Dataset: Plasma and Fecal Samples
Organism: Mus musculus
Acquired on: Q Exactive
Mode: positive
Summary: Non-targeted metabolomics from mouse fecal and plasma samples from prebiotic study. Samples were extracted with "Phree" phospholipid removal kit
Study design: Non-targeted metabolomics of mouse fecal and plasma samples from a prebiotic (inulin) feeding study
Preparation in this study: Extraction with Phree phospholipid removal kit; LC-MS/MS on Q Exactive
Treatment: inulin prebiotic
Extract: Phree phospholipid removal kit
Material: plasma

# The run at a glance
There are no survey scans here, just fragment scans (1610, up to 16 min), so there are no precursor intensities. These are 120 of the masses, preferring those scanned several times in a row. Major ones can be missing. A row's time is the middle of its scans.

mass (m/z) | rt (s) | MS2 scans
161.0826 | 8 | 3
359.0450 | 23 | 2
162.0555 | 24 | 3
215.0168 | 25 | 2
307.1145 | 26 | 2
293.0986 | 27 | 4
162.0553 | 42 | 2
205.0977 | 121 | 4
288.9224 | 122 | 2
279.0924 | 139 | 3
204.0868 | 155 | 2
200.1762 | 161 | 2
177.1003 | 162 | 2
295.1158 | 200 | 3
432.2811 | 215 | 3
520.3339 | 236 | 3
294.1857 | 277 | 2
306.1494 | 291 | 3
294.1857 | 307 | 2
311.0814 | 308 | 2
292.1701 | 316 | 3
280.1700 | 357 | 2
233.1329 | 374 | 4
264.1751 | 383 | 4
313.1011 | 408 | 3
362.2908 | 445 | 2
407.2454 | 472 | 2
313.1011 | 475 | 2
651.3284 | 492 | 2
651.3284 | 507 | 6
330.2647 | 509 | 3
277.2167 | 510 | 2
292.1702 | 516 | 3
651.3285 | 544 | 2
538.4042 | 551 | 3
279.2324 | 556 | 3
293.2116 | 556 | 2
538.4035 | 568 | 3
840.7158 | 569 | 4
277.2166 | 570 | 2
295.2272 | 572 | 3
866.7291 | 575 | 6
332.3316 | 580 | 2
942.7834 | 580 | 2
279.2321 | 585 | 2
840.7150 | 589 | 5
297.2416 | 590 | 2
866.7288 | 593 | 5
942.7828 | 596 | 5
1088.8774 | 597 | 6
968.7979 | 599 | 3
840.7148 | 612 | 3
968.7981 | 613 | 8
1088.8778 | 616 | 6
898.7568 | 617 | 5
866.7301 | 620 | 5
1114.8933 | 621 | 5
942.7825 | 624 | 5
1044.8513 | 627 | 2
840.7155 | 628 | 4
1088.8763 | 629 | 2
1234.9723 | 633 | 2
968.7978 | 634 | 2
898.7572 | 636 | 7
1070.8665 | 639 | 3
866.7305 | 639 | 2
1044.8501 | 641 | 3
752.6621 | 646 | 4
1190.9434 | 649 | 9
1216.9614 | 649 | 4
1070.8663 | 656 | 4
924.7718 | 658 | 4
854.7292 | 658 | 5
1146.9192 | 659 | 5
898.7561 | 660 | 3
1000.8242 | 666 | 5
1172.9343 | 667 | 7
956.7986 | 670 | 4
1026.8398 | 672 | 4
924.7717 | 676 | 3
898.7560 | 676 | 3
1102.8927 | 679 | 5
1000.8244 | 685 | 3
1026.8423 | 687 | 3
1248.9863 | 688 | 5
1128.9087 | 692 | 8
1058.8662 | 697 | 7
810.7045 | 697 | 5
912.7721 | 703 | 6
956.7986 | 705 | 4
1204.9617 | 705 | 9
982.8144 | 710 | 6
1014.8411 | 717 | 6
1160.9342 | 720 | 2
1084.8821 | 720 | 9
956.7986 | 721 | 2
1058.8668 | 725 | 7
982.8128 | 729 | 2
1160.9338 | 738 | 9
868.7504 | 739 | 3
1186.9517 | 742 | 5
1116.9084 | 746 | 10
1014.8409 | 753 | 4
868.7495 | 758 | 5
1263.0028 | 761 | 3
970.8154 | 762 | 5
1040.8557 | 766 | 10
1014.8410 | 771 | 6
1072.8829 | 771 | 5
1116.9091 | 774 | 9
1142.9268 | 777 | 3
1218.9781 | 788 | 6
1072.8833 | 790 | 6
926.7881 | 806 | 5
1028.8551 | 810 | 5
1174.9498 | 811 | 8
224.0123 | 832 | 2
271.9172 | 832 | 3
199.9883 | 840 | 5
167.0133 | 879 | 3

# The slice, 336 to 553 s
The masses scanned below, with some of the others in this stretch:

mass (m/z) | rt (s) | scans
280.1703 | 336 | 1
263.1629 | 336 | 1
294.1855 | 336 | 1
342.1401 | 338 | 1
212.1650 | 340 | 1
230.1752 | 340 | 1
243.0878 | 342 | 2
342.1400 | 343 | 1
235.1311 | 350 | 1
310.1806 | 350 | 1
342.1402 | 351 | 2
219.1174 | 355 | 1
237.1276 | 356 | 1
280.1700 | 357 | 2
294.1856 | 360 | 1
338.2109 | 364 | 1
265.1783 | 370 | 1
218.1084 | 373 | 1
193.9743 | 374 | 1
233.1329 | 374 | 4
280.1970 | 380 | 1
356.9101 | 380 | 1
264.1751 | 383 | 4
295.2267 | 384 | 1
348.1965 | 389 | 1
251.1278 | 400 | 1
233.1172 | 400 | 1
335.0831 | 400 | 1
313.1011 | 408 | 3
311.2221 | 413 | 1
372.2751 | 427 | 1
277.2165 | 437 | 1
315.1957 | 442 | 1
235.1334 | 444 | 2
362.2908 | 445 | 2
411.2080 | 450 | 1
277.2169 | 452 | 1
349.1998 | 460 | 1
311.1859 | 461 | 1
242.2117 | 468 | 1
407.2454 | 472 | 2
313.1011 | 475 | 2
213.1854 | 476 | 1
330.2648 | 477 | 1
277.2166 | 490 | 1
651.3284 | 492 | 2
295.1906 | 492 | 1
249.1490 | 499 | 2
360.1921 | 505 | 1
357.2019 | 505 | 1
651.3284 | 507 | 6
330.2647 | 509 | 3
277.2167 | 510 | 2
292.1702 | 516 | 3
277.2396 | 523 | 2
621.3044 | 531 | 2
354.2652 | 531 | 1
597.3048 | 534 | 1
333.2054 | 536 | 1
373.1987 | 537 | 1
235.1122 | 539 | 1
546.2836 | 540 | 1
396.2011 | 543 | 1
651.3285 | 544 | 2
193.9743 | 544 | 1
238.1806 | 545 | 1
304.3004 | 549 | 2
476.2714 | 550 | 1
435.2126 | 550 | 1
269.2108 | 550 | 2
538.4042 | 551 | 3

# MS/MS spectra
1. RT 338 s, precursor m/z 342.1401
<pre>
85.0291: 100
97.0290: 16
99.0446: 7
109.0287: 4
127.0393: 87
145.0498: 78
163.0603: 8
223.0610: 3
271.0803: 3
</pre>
C12H24NO10+; most likely C12H20O10 as [M+NH4]+. No structure assigned.
Chance of each structure for C12H20O10 [M+NH4]+:
- 0.11 bis-fructose 2',1:2,1'-dianhydride, OCC1OC2(COC3(CO2)OC(CO)C(O)C3O)C(O)C1O
- 0.10 OCC1OC(O)C(O)C(O)C1OC1OC2COC(C2O)C1O
- 0.10 OCC1OC2OCC3(OCC(O)C(O)C3O)OC2C(O)C1O
- 0.10 OCC1OC2OC3C(OC(CO)C(O)C3O)OC2C(O)C1O
- 0.09 OCC1OC2OCC3(OC(CO)C(O)C3O)OC2C(O)C1O
- 0.50 something else
Annotated peaks:
- 85.0291 = C4H5O2+
- 97.0290 = C5H5O2+
- 99.0446 = C5H7O2+
- 127.0393 = C6H7O3+
- 145.0498 = C6H9O4+ (C6H15NO6 lost)
- 163.0603 = C6H11O5+ (C6H13NO5 lost)

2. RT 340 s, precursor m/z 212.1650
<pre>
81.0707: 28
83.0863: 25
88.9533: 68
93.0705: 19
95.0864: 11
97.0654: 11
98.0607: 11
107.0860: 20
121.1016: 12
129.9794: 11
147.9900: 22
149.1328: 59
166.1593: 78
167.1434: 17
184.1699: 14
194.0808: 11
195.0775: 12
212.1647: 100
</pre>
Ion formula C12H22NO2+; adduct and structure open.
Annotated peaks:
- 81.0707 = C6H9+ (C6H13NO2 lost)
- 83.0863 = C6H11+ (C6H11NO2 lost)
- 93.0705 = C7H9+ (C5H13NO2 lost)
- 95.0864 = C7H11+ (C5H11NO2 lost)
- 97.0654 = C6H9O+ (C6H13NO lost)
- 98.0607 = C5H8NO+ (C7H14O lost)
- 107.0860 = C8H11+ (C4H11NO2 lost)
- 121.1016 = C9H13+ (C3H9NO2 lost)
- 149.1328 = C11H17+ (CH5NO2 lost)
- 166.1593 = C11H20N+ (CH2O2 lost)
- 167.1434 = C11H19O+ (CH3NO lost)
- 184.1699 = C11H22NO+ (CO lost)
- 212.1647 = C12H22NO2+ (precursor)

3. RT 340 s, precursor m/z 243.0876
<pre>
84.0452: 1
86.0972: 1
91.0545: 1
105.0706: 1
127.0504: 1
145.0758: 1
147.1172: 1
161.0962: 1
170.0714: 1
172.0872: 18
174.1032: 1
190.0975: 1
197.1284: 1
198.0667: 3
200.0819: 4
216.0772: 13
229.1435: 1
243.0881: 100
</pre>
lumichrome, C12H10N4O2, [M+H]+, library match (level 2). SMILES Cc1cc2nc3nc(O)nc(O)c3nc2cc1C. Compound class: Pteridines and derivatives.
Annotated peaks:
- 172.0872 = C10H10N3+ (C2HNO2 lost)
- 198.0667 = C11H8N3O+ (CH3NO lost)
- 200.0819 = C11H10N3O+ (HNCO lost)
- 216.0772 = C11H10N3O2+ (HCN lost)
- 243.0881 = C12H11N4O2+ (precursor)

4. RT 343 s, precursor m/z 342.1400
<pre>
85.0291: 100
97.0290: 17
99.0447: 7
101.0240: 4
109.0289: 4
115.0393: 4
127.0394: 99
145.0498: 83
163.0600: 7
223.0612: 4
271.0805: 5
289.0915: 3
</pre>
C12H24NO10+; most likely C12H20O10 as [M+NH4]+. No structure assigned.
Chance of each structure for C12H20O10 [M+NH4]+:
- 0.11 bis-fructose 2',1:2,1'-dianhydride, OCC1OC2(COC3(CO2)OC(CO)C(O)C3O)C(O)C1O
- 0.10 OCC1OC(O)C(O)C(O)C1OC1OC2COC(C2O)C1O
- 0.10 OCC1OC2OCC3(OCC(O)C(O)C3O)OC2C(O)C1O
- 0.10 OCC1OC2OC3C(OC(CO)C(O)C3O)OC2C(O)C1O
- 0.09 OCC1OC2OCC3(OC(CO)C(O)C3O)OC2C(O)C1O
- 0.50 something else
Annotated peaks:
- 85.0291 = C4H5O2+
- 97.0290 = C5H5O2+
- 99.0447 = C5H7O2+
- 109.0289 = C6H5O2+
- 127.0394 = C6H7O3+
- 145.0498 = C6H9O4+ (C6H15NO6 lost)
- 163.0600 = C6H11O5+ (C6H13NO5 lost)

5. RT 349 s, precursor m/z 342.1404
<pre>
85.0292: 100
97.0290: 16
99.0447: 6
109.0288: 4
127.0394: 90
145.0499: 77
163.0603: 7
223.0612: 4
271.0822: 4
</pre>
C12H24NO10+; most likely C12H20O10 as [M+NH4]+. No structure assigned.
Chance of each structure for C12H20O10 [M+NH4]+:
- 0.11 bis-fructose 2',1:2,1'-dianhydride, OCC1OC2(COC3(CO2)OC(CO)C(O)C3O)C(O)C1O
- 0.10 OCC1OC(O)C(O)C(O)C1OC1OC2COC(C2O)C1O
- 0.10 OCC1OC2OCC3(OCC(O)C(O)C3O)OC2C(O)C1O
- 0.10 OCC1OC2OC3C(OC(CO)C(O)C3O)OC2C(O)C1O
- 0.09 OCC1OC2OCC3(OC(CO)C(O)C3O)OC2C(O)C1O
- 0.50 something else
Annotated peaks:
- 85.0292 = C4H5O2+
- 97.0290 = C5H5O2+
- 99.0447 = C5H7O2+
- 127.0394 = C6H7O3+
- 145.0499 = C6H9O4+ (C6H15NO6 lost)
- 163.0603 = C6H11O5+ (C6H13NO5 lost)

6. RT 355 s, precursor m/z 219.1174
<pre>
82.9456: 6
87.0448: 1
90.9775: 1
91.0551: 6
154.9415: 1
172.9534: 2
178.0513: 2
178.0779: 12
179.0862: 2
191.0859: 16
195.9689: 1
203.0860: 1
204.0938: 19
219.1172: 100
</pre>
Ion formula C17H15+; adduct and structure open.
Annotated peaks:
- 91.0551 = C7H7+ (C10H8 lost)
- 178.0779 = C14H10+•
- 179.0862 = C14H11+ (C3H4 lost)
- 191.0859 = C15H11+ (C2H4 lost)
- 203.0860 = C16H11+ (CH4 lost)
- 204.0938 = C16H12+•
- 219.1172 = C17H15+ (precursor)

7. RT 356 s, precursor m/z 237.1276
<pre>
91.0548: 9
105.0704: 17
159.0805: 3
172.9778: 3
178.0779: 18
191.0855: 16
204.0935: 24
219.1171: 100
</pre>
Ion formula C17H17O+; adduct and structure open.
Annotated peaks:
- 91.0548 = C7H7+ (C10H10O lost)
- 105.0704 = C8H9+ (C9H8O lost)
- 178.0779 = C14H10+•
- 191.0855 = C15H11+ (C2H6O lost)
- 204.0935 = C16H12+•
- 219.1171 = C17H15+ (H2O lost)

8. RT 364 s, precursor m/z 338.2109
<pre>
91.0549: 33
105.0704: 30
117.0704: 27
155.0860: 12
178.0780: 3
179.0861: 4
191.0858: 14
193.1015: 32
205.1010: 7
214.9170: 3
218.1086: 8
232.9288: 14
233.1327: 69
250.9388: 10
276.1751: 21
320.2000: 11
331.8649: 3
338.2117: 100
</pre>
Precursor loses H2O to 320.2000. Tentative formulas, best first: C22H28NO2+ 0.81. If right, neutral C22H27NO2, [M+H]+. If C22H28NO2+: peaks explained: 276.1751 C20H22N+, 233.1327 C18H17+, 205.1010 C16H13+, 193.1015 C15H13+, 191.0858 C15H11+, 179.0861 C14H11+, 155.0860 C12H11+, 117.0704 C9H9+, 105.0704 C8H9+, 91.0549 C7H7+.

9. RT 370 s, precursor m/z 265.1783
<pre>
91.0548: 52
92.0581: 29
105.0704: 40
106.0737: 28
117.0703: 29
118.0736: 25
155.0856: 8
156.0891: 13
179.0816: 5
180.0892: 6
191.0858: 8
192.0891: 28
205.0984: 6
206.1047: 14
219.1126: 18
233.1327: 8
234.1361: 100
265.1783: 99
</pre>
Ion formula C19H22N+; adduct and structure open. What was isolated is the M+1 isotope of that ion.

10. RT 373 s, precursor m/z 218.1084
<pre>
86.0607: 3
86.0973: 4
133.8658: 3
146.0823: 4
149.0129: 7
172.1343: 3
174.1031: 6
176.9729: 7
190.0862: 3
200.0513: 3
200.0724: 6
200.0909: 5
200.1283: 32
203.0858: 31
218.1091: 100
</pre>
Small ions: 172.1343 C9H18NO2+.

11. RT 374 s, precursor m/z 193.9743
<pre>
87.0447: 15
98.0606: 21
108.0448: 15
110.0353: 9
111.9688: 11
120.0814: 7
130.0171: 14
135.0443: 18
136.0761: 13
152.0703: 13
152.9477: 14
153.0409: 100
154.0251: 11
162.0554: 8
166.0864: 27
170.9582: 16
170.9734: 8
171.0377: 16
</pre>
Unknown.

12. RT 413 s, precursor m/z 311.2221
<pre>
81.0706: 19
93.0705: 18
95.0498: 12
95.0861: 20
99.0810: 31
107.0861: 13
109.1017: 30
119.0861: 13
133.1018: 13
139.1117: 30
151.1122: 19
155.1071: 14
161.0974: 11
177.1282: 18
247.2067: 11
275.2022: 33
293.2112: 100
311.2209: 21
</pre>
Level 3: related to FA 18:2;O, with +O -H2 (+13.9793 Da). Formula C18H30O4, [M+H]+. The link is tentative.
Annotated peaks:
- 81.0706 = C6H9+
- 93.0705 = C7H9+
- 95.0498 = C6H7O+
- 95.0861 = C7H11+
- 99.0810 = C6H11O+
- 107.0861 = C8H11+
- 109.1017 = C8H13+
- 119.0861 = C9H11+ (C9H20O4 lost)
- 133.1018 = C10H13+ (C8H18O4 lost)
- 139.1117 = C9H15O+ (C9H16O3 lost)
- 151.1122 = C10H15O+ (C8H16O3 lost)
- 161.0974 = C11H13O+
- 177.1282 = C12H17O+ (C6H14O3 lost)
- 247.2067 = C17H27O+ (CH2O2 + H2O lost)
- 275.2022 = C18H27O2+ (2 H2O lost)
- 293.2112 = C18H29O3+ (H2O lost)
- 311.2209 = C18H31O4+ (precursor)

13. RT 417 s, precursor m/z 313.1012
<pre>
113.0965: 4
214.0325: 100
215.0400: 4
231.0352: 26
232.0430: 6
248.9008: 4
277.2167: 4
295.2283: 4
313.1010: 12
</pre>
Ion formula probably C17H17N2O2S+.
Annotated peaks:
- 214.0325 = C12H8NOS+ (C5H9NO lost)
- 231.0352 = C12H9NO2S+•
- 232.0430 = C12H10NO2S+ (C5H7N lost)
- 313.1010 = C17H17N2O2S+ (precursor)

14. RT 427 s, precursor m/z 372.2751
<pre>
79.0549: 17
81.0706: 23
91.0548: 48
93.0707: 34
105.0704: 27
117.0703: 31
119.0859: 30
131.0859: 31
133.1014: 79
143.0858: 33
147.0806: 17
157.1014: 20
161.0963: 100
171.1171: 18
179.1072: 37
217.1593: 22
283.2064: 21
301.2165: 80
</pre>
C20H38NO5+; most likely C20H34O5 as [M+NH4]+. No structure assigned. Likely class: Fatty Acyls.
Chance of each structure for C20H34O5 [M+NH4]+:
- 0.35 13,14-dihydro-15-keto-PGF2alpha (LMFA03010027), CCCCCC(=O)CCC1C(O)CC(O)C1CC=CCCCC(=O)O
- 0.65 something else
Annotated peaks:
- 79.0549 = C6H7+
- 81.0706 = C6H9+
- 91.0548 = C7H7+
- 93.0707 = C7H9+
- 105.0704 = C8H9+
- 117.0703 = C9H9+
- 119.0859 = C9H11+
- 131.0859 = C10H11+
- 133.1014 = C10H13+
- 143.0858 = C11H11+
- 147.0806 = C10H11O+
- 157.1014 = C12H13+
- 161.0963 = C11H13O+
- 171.1171 = C13H15+
- 179.1072 = C11H15O2+
- 283.2064 = C20H27O+
- 301.2165 = C20H29O2+

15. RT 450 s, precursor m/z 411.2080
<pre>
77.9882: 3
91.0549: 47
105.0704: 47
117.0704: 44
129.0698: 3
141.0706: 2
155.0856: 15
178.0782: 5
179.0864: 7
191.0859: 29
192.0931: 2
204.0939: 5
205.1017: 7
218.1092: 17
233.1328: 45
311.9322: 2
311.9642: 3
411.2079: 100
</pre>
Small ions: 155.0856 C12H11+, 141.0706 C11H9+, 129.0698 C10H9+, 117.0704 C9H9+, 105.0704 C8H9+, 91.0549 C7H7+. Often a marker: 91.0549 (benzyl or tropylium); isomers are possible. Tentative formulas, best first: C27H27N2O2+ 0.40.

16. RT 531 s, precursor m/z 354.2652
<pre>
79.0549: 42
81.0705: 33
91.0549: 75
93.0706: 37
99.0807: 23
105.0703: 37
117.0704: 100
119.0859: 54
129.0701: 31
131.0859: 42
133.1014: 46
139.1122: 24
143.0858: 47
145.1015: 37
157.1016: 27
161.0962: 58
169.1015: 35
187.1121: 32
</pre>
C20H36NO4+; most likely C20H32O4 as [M+NH4]+. No structure assigned.
Annotated peaks:
- 79.0549 = C6H7+
- 81.0705 = C6H9+
- 91.0549 = C7H7+
- 93.0706 = C7H9+
- 99.0807 = C6H11O+
- 105.0703 = C8H9+
- 117.0704 = C9H9+
- 119.0859 = C9H11+
- 129.0701 = C10H9+
- 131.0859 = C10H11+
- 133.1014 = C10H13+
- 139.1122 = C9H15O+
- 143.0858 = C11H11+
- 145.1015 = C11H13+
- 157.1016 = C12H13+
- 161.0962 = C11H13O+
- 169.1015 = C13H13+
- 187.1121 = C13H15O+

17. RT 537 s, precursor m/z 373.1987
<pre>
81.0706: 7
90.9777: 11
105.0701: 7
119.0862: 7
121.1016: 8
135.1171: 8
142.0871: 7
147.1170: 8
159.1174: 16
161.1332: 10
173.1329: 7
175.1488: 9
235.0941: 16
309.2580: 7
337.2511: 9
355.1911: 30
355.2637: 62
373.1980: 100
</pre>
C20H30NaO5+; most likely C20H30O5 as [M+Na]+. No structure assigned.

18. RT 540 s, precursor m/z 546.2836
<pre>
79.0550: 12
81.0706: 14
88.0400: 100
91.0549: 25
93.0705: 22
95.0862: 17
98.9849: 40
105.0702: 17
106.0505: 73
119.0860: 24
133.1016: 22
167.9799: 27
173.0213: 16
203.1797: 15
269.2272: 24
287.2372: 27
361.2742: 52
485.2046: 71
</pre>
Probably LPS 20:4, C26H44NO9P, as [M+H]+.
Annotated peaks:
- 79.0550 = C6H7+
- 81.0706 = C6H9+
- 88.0400 = C3H6NO2+
- 91.0549 = C7H7+
- 93.0705 = C7H9+
- 95.0862 = C7H11+
- 98.9849 = H4O4P+
- 105.0702 = C8H9+
- 106.0505 = C3H8NO3+
- 119.0860 = C9H11+
- 133.1016 = C10H13+
- 173.0213 = C3H10O6P+
- 203.1797 = C15H23+
- 269.2272 = C20H29+
- 287.2372 = C20H31O+
- 361.2742 = C23H37O3+ (C3H8NO6P lost)

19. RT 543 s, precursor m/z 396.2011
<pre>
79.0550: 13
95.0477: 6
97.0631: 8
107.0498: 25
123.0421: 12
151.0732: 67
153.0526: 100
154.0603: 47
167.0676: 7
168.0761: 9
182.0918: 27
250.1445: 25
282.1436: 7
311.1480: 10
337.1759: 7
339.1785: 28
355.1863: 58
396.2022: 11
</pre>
Small ions: 107.0498 C7H7O+, 79.0550 C6H7+.

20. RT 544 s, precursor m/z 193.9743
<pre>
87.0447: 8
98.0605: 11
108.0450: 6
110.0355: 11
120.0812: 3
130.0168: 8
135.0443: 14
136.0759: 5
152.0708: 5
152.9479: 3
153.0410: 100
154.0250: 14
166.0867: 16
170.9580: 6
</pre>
No annotation.

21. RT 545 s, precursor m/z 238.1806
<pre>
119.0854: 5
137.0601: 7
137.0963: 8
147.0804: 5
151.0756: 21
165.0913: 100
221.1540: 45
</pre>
Ion formula C14H24NO2+; adduct and structure open.
Annotated peaks:
- 119.0854 = C9H11+ (C5H13NO2 lost)
- 137.0601 = C8H9O2+ (C6H15N lost)
- 137.0963 = C9H13O+ (C5H11NO lost)
- 151.0756 = C9H11O2+ (C5H13N lost)
- 165.0913 = C10H13O2+ (C4H11N lost)
- 221.1540 = C14H21O2+ (NH3 lost)

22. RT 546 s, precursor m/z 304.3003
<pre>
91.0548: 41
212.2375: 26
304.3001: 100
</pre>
[M]+ of C21H38N: Benzododecinium, CCCCCCCCCCCC[N+](C)(C)Cc1ccccc1, or an isomer much like it.
Annotated peaks:
- 91.0548 = C7H7+
- 212.2375 = C14H30N+ (C7H8 lost)
- 304.3001 = C21H38N+ (precursor)

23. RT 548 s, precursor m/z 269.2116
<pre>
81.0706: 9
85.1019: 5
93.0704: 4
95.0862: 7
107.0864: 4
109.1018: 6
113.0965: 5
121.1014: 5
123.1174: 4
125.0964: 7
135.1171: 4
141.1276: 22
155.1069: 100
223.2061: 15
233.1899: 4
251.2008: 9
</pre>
Ion formula C16H29O3+; adduct and structure open.
Annotated peaks:
- 81.0706 = C6H9+ (C10H20O3 lost)
- 85.1019 = C6H13+ (C10H16O3 lost)
- 95.0862 = C7H11+ (C9H18O3 lost)
- 109.1018 = C8H13+ (C8H16O3 lost)
- 113.0965 = C7H13O+ (C9H16O2 lost)
- 121.1014 = C9H13+ (C7H16O3 lost)
- 125.0964 = C8H13O+ (C8H16O2 lost)
- 141.1276 = C9H17O+ (C7H12O2 lost)
- 155.1069 = C9H15O2+ (C7H14O lost)
- 223.2061 = C15H27O+ (CH2O2 lost)
- 251.2008 = C16H27O2+ (H2O lost)

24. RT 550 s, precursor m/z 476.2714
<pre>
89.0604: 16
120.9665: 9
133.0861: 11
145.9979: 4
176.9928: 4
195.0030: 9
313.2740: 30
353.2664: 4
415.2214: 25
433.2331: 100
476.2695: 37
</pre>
Ion formula probably C20H38N5O8+. The call may need more than this one scan.

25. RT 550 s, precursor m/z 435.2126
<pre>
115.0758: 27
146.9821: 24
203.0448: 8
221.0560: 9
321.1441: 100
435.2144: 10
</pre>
C18H37NaO8P+; most likely C18H37O8P as [M+Na]+. No structure assigned. Likely class: Organic phosphoric acids and derivatives.
Chance of each structure for C18H37O8P [M+Na]+:
- 0.11 bis(2-butoxyethyl) 2-(4-oxobutoxy)ethyl phosphate, CCCCOCCOP(=O)(OCCOCCCC)OCCOCCCC=O
- 0.08 CCCCOCCOP(=O)(OCCOCCCC)OCCOC(=O)CCC (in silico)
- 0.03 CCCCOCCOP(=O)(OCCOCCCC)OCCOC(=O)C(C)C (in silico)
- 0.78 something else
Annotated peaks:
- 115.0758 = C6H11O2+
- 146.9821 = C2H5NaO4P+
- 203.0448 = C6H13NaO4P+
- 221.0560 = C6H15NaO5P+
- 321.1441 = C12H27NaO6P+ (C6H10O2 lost)
- 435.2144 = C18H37NaO8P+ (precursor)

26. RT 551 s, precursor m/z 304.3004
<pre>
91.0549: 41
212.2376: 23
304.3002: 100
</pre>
[M]+ of C21H38N: Benzododecinium, CCCCCCCCCCCC[N+](C)(C)Cc1ccccc1, or an isomer much like it.
Annotated peaks:
- 91.0549 = C7H7+
- 212.2376 = C14H30N+ (C7H8 lost)
- 304.3002 = C21H38N+ (precursor)

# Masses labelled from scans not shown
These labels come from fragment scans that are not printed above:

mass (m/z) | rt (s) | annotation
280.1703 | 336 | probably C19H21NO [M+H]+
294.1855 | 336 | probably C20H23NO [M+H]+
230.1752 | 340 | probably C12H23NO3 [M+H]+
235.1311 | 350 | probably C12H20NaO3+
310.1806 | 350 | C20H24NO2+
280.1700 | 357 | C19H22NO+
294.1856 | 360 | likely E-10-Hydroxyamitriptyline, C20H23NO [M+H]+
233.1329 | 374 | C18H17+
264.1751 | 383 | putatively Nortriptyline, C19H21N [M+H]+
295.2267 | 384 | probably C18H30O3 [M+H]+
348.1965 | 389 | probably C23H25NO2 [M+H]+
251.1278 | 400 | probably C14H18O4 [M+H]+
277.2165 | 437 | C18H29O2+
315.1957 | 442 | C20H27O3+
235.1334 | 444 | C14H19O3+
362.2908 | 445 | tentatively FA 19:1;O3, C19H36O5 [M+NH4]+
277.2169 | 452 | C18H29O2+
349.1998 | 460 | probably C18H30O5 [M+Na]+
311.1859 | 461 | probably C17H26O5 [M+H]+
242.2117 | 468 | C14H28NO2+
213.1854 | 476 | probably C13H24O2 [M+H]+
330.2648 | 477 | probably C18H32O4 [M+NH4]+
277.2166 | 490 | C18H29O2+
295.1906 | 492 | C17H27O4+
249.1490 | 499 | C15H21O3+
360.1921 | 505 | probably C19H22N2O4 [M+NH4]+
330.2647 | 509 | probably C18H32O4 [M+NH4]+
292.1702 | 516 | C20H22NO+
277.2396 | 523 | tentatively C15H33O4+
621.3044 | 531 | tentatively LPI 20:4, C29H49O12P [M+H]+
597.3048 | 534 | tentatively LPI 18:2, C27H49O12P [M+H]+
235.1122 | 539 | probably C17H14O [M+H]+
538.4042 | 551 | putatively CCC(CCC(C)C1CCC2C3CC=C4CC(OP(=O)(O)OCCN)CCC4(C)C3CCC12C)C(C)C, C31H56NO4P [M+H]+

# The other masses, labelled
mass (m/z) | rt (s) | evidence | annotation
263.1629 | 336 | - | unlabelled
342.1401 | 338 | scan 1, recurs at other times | probably C12H20O10 [M+NH4]+ (perhaps background, or a peak's tail)
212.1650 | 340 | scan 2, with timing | probably [M+H-H2O]+ of the molecule that gives 230.1752 (C12H23NO3)
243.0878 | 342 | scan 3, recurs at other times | putatively lumichrome, C12H10N4O2 [M+H]+ (perhaps background, or a peak's tail)
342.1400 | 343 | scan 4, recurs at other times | probably C12H20O10 [M+NH4]+ (perhaps background, or a peak's tail)
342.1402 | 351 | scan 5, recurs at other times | probably C12H20O10 [M+NH4]+ (perhaps background, or a peak's tail)
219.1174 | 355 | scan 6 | C17H15+
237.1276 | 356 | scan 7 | C17H17O+
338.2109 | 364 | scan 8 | unlabelled
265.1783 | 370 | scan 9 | perhaps an isotope peak of C19H22N+
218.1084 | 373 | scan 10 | unlabelled
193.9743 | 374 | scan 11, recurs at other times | unlabelled (perhaps background, or a peak's tail)
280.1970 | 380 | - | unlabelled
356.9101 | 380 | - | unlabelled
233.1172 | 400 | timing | probably [M+H-H2O]+ of the molecule that gives 251.1278 (C14H18O4)
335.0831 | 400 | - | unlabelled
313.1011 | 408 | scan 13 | tentatively C17H17N2O2S+
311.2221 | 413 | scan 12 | probably C18H30O4 [M+H]+
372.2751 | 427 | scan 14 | probably C20H34O5 [M+NH4]+
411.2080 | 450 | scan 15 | unlabelled
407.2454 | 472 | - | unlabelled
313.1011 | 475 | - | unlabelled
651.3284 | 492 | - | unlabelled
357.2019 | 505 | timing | probably [M+2Na-H]+ of the molecule that gives 330.2647 (C18H32O4)
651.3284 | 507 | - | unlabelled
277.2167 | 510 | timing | probably [M+H-2H2O]+ of the molecule that gives 330.2647 (C18H32O4)
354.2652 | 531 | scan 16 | probably C20H32O4 [M+NH4]+
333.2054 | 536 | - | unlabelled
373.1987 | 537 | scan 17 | probably C20H30O5 [M+Na]+
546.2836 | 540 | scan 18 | likely LPS 20:4, C26H44NO9P [M+H]+
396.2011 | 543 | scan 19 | unlabelled
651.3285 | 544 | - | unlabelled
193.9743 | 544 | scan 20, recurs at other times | unlabelled (perhaps background, or a peak's tail)
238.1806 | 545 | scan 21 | C14H24NO2+
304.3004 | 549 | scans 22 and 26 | Benzododecinium or an isomer, C21H38N [M]+, usually a lab contaminant
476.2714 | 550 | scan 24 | tentatively C20H38N5O8+
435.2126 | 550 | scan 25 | probably C18H37O8P [M+Na]+
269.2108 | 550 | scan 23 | C16H29O3+

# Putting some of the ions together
- At 340 s, 2 masses probably come from one molecule, C12H23NO3: 230.1752 [M+H]+ and 212.1650 [M+H-H2O]+.
- At 400 s, 2 masses probably come from one molecule, C14H18O4: 251.1278 [M+H]+ and 233.1172 [M+H-H2O]+.
- At 509 s, 3 masses probably come from one molecule, C18H32O4: 330.2647 [M+NH4]+, 277.2167 [M+H-2H2O]+ and 357.2019 [M+2Na-H]+.